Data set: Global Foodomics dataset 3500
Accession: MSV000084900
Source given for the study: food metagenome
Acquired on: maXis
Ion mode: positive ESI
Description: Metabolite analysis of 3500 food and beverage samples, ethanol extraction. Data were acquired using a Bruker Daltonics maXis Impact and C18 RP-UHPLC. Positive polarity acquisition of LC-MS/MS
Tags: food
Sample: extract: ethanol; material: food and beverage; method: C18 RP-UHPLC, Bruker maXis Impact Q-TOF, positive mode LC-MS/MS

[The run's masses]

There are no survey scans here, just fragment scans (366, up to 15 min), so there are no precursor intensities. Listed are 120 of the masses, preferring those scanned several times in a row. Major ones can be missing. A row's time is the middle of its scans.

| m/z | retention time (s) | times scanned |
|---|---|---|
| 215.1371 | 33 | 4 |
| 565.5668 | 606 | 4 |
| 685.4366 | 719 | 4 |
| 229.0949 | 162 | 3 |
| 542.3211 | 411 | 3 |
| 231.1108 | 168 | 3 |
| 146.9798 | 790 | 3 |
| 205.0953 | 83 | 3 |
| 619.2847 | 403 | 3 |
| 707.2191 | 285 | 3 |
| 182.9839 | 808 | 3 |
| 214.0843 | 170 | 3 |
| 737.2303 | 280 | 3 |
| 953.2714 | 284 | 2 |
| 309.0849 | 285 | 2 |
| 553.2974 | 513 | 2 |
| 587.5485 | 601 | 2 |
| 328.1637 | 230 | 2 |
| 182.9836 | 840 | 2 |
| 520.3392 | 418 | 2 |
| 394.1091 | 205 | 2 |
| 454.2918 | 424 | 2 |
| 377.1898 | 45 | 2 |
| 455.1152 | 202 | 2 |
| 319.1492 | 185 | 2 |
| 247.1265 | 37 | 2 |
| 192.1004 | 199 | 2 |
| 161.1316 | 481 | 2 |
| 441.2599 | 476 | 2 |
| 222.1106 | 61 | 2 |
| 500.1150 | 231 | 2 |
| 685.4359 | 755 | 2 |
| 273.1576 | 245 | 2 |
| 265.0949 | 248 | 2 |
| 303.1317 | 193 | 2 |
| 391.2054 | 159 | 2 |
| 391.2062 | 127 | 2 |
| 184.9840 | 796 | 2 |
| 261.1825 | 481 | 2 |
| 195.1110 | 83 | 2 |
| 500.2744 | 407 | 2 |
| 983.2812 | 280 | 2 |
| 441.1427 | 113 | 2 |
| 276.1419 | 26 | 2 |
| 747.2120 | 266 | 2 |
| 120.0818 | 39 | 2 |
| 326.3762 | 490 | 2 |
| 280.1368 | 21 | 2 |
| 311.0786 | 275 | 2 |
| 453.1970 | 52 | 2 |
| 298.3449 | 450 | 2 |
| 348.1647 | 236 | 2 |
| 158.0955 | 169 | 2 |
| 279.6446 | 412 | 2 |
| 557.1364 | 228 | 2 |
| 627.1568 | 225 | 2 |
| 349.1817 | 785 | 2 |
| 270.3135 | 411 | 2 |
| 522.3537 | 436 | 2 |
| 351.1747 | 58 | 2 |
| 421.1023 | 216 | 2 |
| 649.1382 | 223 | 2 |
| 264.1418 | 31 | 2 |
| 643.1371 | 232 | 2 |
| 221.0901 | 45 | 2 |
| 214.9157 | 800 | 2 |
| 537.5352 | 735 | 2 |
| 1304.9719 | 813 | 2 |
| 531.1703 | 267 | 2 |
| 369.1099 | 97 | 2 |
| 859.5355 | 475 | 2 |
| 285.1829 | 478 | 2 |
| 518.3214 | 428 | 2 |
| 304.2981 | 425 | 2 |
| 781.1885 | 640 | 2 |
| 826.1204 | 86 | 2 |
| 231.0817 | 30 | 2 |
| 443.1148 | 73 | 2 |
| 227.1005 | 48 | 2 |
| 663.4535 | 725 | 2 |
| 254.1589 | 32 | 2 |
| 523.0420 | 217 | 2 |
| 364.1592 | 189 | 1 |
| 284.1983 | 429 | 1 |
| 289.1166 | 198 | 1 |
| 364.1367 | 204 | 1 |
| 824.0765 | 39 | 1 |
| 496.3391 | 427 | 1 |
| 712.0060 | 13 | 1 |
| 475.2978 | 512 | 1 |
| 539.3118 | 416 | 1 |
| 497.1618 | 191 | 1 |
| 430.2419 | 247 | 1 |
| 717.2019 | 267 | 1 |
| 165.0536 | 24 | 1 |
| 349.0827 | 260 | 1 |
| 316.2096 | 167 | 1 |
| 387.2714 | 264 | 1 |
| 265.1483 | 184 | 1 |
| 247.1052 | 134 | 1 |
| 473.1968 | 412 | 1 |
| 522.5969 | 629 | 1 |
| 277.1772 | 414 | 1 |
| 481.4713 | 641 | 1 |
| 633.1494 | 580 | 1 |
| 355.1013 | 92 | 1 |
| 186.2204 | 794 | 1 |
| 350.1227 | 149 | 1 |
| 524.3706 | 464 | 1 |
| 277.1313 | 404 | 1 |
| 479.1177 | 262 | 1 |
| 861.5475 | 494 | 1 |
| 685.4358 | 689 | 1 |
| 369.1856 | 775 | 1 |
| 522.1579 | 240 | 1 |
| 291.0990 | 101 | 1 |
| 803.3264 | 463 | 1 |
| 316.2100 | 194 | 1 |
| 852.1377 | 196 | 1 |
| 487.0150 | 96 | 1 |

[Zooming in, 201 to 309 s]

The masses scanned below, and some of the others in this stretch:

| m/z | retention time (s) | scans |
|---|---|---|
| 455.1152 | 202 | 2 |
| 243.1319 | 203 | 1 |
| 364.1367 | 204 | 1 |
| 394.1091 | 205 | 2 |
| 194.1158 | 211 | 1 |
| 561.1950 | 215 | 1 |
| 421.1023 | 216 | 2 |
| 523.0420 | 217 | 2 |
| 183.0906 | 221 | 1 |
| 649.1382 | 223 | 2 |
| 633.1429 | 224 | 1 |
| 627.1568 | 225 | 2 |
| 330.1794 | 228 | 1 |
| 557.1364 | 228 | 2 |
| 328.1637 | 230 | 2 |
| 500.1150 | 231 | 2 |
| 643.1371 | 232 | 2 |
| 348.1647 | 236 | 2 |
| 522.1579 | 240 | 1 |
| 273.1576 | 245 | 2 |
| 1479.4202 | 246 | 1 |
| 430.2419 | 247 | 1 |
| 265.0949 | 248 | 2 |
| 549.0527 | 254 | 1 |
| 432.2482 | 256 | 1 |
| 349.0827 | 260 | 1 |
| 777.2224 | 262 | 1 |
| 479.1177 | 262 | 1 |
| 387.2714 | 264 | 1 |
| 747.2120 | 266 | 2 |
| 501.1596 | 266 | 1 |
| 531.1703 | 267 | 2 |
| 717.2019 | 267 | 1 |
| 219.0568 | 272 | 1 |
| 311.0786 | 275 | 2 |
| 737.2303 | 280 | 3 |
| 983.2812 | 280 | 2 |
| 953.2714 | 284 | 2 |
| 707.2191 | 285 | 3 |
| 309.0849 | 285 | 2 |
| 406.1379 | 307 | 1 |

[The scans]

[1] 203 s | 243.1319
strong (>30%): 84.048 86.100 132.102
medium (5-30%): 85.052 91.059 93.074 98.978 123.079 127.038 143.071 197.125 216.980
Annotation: Ion formula probably C11H19N2O4+. This scan alone may not settle the call. Some main peaks are unassigned, so the spectrum may be mixed.

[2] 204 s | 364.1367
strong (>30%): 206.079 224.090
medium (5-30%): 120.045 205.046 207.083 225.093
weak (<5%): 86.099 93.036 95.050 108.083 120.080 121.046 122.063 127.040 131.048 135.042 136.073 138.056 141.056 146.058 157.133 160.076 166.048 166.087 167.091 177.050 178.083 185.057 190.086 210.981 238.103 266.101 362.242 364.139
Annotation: Ion formula probably C18H22NO7+.
Fragment ions: 120.045 C7H6NO+; 206.079 C11H12NO3+; 224.090 C11H14NO4+; 364.139 C18H22NO7+ precursor

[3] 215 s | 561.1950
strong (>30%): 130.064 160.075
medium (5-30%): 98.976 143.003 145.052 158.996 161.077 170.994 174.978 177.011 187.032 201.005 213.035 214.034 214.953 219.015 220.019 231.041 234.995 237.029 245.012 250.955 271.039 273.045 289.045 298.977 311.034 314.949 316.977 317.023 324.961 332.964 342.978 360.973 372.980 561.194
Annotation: Composition C26H34NaO12+; not identified further. This scan alone may not settle the call. Some main peaks are unassigned, so the spectrum may be mixed.

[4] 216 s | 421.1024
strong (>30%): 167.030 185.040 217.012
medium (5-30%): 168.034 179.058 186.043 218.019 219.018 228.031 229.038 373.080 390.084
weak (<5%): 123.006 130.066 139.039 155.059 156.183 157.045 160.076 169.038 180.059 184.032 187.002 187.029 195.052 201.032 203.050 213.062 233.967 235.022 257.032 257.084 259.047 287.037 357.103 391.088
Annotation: Ion C17H22N2NaO7S+, likely [M+Na]+ of C17H22N2O7S; structure open.
Chance of each structure for C17H22N2O7S [M+Na]+: COn1cc(CC(=NO)SC2OC(CO)C(O)C(O)C2O)c2ccccc21 (in silico) 0.20; none of these 0.80
Fragment ions: 130.066 C9H8N+; 373.080 C16H18N2NaO5S+ loss of CH4O2

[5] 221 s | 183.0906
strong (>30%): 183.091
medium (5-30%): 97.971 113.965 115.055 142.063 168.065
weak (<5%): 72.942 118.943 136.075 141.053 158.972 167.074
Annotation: [M+H]+ of C12H10N2; best candidate, uncertain: Harman, Cc1nccc2c1[nH]c1ccccc12.

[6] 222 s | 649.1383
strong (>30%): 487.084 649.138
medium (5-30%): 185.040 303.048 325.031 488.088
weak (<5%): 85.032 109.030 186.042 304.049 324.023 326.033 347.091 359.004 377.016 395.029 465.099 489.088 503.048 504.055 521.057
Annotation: Tentatively q-Gal-glu, O=c1c(OC2OC(CO)C(O)C(O)C2O)c(-c2ccc(O)c(O)c2)oc2cc(OC3OC(CO)C(O)C(O)C3O)cc(O)c12 or a related isomer (C27H30O17, [M+Na]+).
Fragment ions: 185.040 C6H10NaO5+; 325.031 C15H10NaO7+; 487.084 C21H20NaO12+; 649.138 C27H30NaO17+ precursor

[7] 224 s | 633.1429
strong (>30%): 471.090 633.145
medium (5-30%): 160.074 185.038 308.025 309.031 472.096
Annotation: Likely kaempferol 3,7-di-O-glucoside, O=c1c(OC2OC(CO)C(O)C(O)C2O)c(-c2ccc(O)cc2)oc2cc(OC3OC(CO)C(O)C(O)C3O)cc(O)c12 or a close isomer (C27H30O16, [M+Na]+). Likely class: Flavonoids.
Chance of each structure for C27H30O16 [M+Na]+: kaempferol 3,7-di-O-glucoside, O=c1c(OC2OC(CO)C(O)C(O)C2O)c(-c2ccc(O)cc2)oc2cc(OC3OC(CO)C(O)C(O)C3O)cc(O)c12 0.50; Kaempferol 3,4'-diglucoside, O=c1c(OC2OC(CO)C(O)C(O)C2O)c(-c2ccc(OC3OC(CO)C(O)C(O)C3O)cc2)oc2cc(O)cc(O)c12 0.17; Kaempferol 3,5-O-diglucoside, O=c1c(OC2OC(CO)C(O)C(O)C2O)c(-c2ccc(O)cc2)oc2cc(O)cc(OC3OC(CO)C(O)C(O)C3O)c12 0.04; none of these 0.29

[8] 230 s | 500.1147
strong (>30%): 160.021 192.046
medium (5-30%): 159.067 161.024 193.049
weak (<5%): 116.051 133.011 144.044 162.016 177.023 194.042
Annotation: Ranked ion formulas (unconfirmed): C22H23NNaO11+ 0.39. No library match.

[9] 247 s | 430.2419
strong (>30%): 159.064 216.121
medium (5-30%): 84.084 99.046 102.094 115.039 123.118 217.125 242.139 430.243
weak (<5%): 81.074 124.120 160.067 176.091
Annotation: [M+H]+ of C21H35NO8, probably COC(=O)CCC(=O)OCCN1C(C)(C)CC(OC(=O)CCC(=O)OC)CC1(C)C.
Chance of each structure for C21H35NO8 [M+H]+: COC(=O)CCC(=O)OCCN1C(C)(C)CC(OC(=O)CCC(=O)OC)CC1(C)C 0.78; none of these 0.22
Fragment ions: 115.039 C5H7O3+; 123.118 C9H15+; 159.064 C7H11O4+; 216.121 C10H18NO4+; 242.139 C12H20NO4+; 430.243 C21H36NO8+ precursor

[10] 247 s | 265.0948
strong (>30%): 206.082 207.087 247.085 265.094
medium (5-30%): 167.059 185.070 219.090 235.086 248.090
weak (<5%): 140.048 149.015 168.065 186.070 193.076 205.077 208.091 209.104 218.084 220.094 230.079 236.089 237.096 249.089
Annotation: [M+H]+ of C16H12N2O2, probably Perlolyrine, OCc1ccc(-c2nccc3c2[nH]c2ccccc23)o1.
Chance of each structure for C16H12N2O2 [M+H]+: Perlolyrine, OCc1ccc(-c2nccc3c2[nH]c2ccccc23)o1 0.74; none of these 0.26
Fragment ions: 167.059 C11H7N2+ loss of C5H6O2; 185.070 C11H9N2O+ loss of C5H4O; 219.090 C15H11N2+ loss of CH2O2; 235.086 C15H11N2O+ loss of CH2O; 247.085 C16H11N2O+ loss of H2O; 265.094 C16H13N2O2+ precursor

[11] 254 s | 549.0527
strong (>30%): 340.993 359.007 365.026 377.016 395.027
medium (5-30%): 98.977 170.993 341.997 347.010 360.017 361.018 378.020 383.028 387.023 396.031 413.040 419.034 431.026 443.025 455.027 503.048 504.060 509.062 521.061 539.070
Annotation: Mass differences fit CO to 521.061, CH2O2 to 503.048. Formula: undetermined. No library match.

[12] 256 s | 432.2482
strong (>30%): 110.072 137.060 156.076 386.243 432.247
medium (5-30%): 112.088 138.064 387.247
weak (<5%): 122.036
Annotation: Ion C23H34N3O5+, likely [M+H]+ of C23H33N3O5; structure open.
Chance of each structure for C23H33N3O5 [M+H]+: COc1cc(CCCCCCCCCC(=O)NC(Cc2cnc[nH]2)C(=O)O)ccc1O (in silico) 0.06; O=C(CCCCCCCCCCc1ccc(O)c(O)c1)NC(Cc1cnc[nH]1)C(=O)O (in silico) 0.03; CCCCCC(CC(=O)CCc1ccc(O)c(OC)c1)n1cnc(CC(N)C(=O)O)c1 (in silico) 0.03; none of these 0.88
Fragment ions: 112.088 C5H10N3+; 137.060 C8H9O2+; 156.076 C6H10N3O2+; 386.243 C22H32N3O3+ loss of CH2O2; 432.247 C23H34N3O5+ precursor

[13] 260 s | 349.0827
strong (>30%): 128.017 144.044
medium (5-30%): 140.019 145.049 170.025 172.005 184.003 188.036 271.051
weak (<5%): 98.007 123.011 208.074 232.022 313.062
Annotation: Ranked ion formulas (unconfirmed): C16H17N2O5S+ 0.21. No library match.

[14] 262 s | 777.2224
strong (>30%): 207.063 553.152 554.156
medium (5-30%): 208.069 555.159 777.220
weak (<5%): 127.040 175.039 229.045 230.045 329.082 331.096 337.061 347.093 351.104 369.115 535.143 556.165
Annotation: Ion C34H42NaO19+, likely [M+Na]+ of C34H42O19; structure open.
Chance of each structure for C34H42O19 [M+Na]+: 1,2-Disinapoylgentiobiose, COc1cc(C=CC(=O)OC2OC(COC3OC(CO)C(O)C(O)C3O)C(O)C(O)C2OC(=O)C=Cc2cc(OC)c(O)c(OC)c2)cc(OC)c1O 0.21; Sibiricose A4, COc1cc(C=CC(=O)OC2C(CO)OC(OC3(CO)OC(CO)C(O)C3OC(=O)C=Cc3cc(OC)c(O)c(OC)c3)C(O)C2O)cc(OC)c1O 0.07; COc1cc(C=CC(=O)OCC2OC(OCC3OC(OC(=O)C=Cc4cc(OC)c(O)c(OC)c4)C(O)C(O)C3O)C(O)C(O)C2O)cc(OC)c1O 0.06; COc1cc(C=CC(=O)OC2OC(COC3OC(CO)C(O)C(O)C3O)C(OC(=O)C=Cc3cc(OC)c(O)c(OC)c3)C(O)C2O)cc(OC)c1O 0.04; 3',6-Disinapoylsucrose, COc1cc(C=CC(=O)OCC2OC(OC3(CO)OC(CO)C(O)C3OC(=O)C=Cc3cc(OC)c(O)c(OC)c3)C(O)C(O)C2O)cc(OC)c1O 0.04; none of these 0.58

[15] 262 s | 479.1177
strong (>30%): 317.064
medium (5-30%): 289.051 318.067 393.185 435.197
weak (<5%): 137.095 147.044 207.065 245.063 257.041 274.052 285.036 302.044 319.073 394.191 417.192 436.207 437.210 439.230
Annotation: Ion formula probably C22H23O12+. Another ion of the same compound would help confirm this.
Fragment ions: 317.064 C16H13O7+

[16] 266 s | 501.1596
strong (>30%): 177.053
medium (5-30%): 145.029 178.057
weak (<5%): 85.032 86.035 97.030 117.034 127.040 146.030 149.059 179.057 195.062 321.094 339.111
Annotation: Ion C22H29O13+, likely [M+H-H2O]+ of C22H30O14; structure open. Likely class: Cinnamic acids and derivatives.
Chance of each structure for C22H30O14 [M+H-H2O]+: Sibiricose A5, COc1cc(C=CC(=O)OC2C(O)C(CO)OC2(CO)OC2OC(CO)C(O)C(O)C2O)ccc1O 0.08; Arillatose B, COc1cc(C=CC(=O)OCC2OC(OC3(CO)OC(CO)C(O)C3O)C(O)C(O)C2O)ccc1O 0.06; none of these 0.86
Fragment ions: 145.029 C9H5O2+; 177.053 C10H9O3+; 195.062 C10H11O4+

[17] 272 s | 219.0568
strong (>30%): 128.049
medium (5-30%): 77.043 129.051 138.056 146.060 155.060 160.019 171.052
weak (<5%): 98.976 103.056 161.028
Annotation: Ion formula probably C11H11N2OS+.
Chance of each structure for C11H10N2OS [M+H]+: 2-quinolin-2-ylsulfanylacetamide, NC(=O)CSc1ccc2ccccc2n1 0.10; 3-(Isothiocyanatomethyl)-1-methoxy-1H-indole, COn1cc(CN=C=S)c2ccccc21 0.08; none of these 0.82
Fragment ions: 128.049 C9H6N+ loss of C2H5NOS; 146.060 C9H8NO+ loss of C2H3NS; 155.060 C10H7N2+ loss of CH4OS

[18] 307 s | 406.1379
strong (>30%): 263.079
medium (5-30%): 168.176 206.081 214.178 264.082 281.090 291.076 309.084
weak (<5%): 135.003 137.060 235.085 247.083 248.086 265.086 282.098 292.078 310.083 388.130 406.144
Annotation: Ion formula probably C22H20N3O5+.
Chance of each structure for C22H19N3O5 [M+H]+: O=C(O)C1CCCN1C(=O)c1cc2c([nH]c3ccccc32)c(-c2ccc(CO)o2)n1 (in silico) 0.19; none of these 0.81
Fragment ions: 206.081 C11H12NO3+; 235.085 C15H11N2O+; 263.079 C16H11N2O2+; 281.090 C16H13N2O3+; 291.076 C17H11N2O3+; 309.084 C17H13N2O4+ loss of C5H7NO; 388.130 C22H18N3O4+ loss of H2O

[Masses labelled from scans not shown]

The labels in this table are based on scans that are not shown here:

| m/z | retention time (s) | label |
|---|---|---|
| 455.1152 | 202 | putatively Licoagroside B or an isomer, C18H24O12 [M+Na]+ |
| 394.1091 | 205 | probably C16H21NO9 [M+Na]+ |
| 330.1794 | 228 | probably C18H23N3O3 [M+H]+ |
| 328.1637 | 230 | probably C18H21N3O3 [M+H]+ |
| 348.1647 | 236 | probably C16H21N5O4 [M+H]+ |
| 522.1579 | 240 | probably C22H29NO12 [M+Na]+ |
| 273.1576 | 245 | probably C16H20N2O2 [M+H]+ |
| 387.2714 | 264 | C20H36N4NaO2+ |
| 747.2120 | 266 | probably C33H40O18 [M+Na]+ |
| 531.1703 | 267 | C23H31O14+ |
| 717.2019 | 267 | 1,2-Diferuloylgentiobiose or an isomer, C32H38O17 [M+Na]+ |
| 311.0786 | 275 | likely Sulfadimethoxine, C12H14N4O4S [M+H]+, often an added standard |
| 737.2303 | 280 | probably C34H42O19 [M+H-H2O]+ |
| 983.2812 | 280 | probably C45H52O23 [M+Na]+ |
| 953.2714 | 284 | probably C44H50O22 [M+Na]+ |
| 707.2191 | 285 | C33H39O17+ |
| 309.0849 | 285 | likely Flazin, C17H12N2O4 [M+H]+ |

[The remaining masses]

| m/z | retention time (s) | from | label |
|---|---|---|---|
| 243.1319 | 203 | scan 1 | tentatively C11H19N2O4+ (the spectrum may be mixed) |
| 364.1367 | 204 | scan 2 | tentatively C18H22NO7+ |
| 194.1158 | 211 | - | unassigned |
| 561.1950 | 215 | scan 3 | probably C26H34NaO12+ (the spectrum may be mixed) |
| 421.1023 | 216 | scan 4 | probably C17H22N2O7S [M+Na]+ |
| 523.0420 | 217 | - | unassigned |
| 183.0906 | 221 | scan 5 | tentatively Harman, C12H10N2 [M+H]+ |
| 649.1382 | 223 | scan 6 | tentatively q-Gal-glu or an isomer, C27H30O17 [M+Na]+ |
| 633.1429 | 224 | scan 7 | likely kaempferol 3,7-di-O-glucoside or an isomer, C27H30O16 [M+Na]+ |
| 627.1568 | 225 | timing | probably [M+H]+ of the molecule that gives 649.1382 (tentatively q-Gal-glu or an isomer) |
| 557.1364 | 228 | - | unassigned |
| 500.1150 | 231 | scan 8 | unassigned |
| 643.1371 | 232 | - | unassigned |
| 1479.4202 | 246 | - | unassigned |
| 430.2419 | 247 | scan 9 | likely COC(=O)CCC(=O)OCCN1C(C)(C)CC(OC(=O)CCC(=O)OC)CC1(C)C, C21H35NO8 [M+H]+, usually a lab contaminant |
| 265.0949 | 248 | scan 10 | likely Perlolyrine, C16H12N2O2 [M+H]+ |
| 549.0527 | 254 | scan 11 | unassigned |
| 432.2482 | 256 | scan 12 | probably C23H33N3O5 [M+H]+ |
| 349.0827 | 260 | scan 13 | unassigned |
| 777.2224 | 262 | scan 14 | probably C34H42O19 [M+Na]+ |
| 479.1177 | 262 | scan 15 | tentatively C22H23O12+ |
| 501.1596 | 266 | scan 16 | probably C22H30O14 [M+H-H2O]+ |
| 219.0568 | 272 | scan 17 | tentatively C11H11N2OS+ |
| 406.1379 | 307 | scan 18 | tentatively C22H20N3O5+ |

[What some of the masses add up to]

- At 223 s, 2 masses probably come from one molecule, tentatively q-Gal-glu or an isomer (C27H30O17): 649.1382 [M+Na]+ and 627.1568 [M+H]+.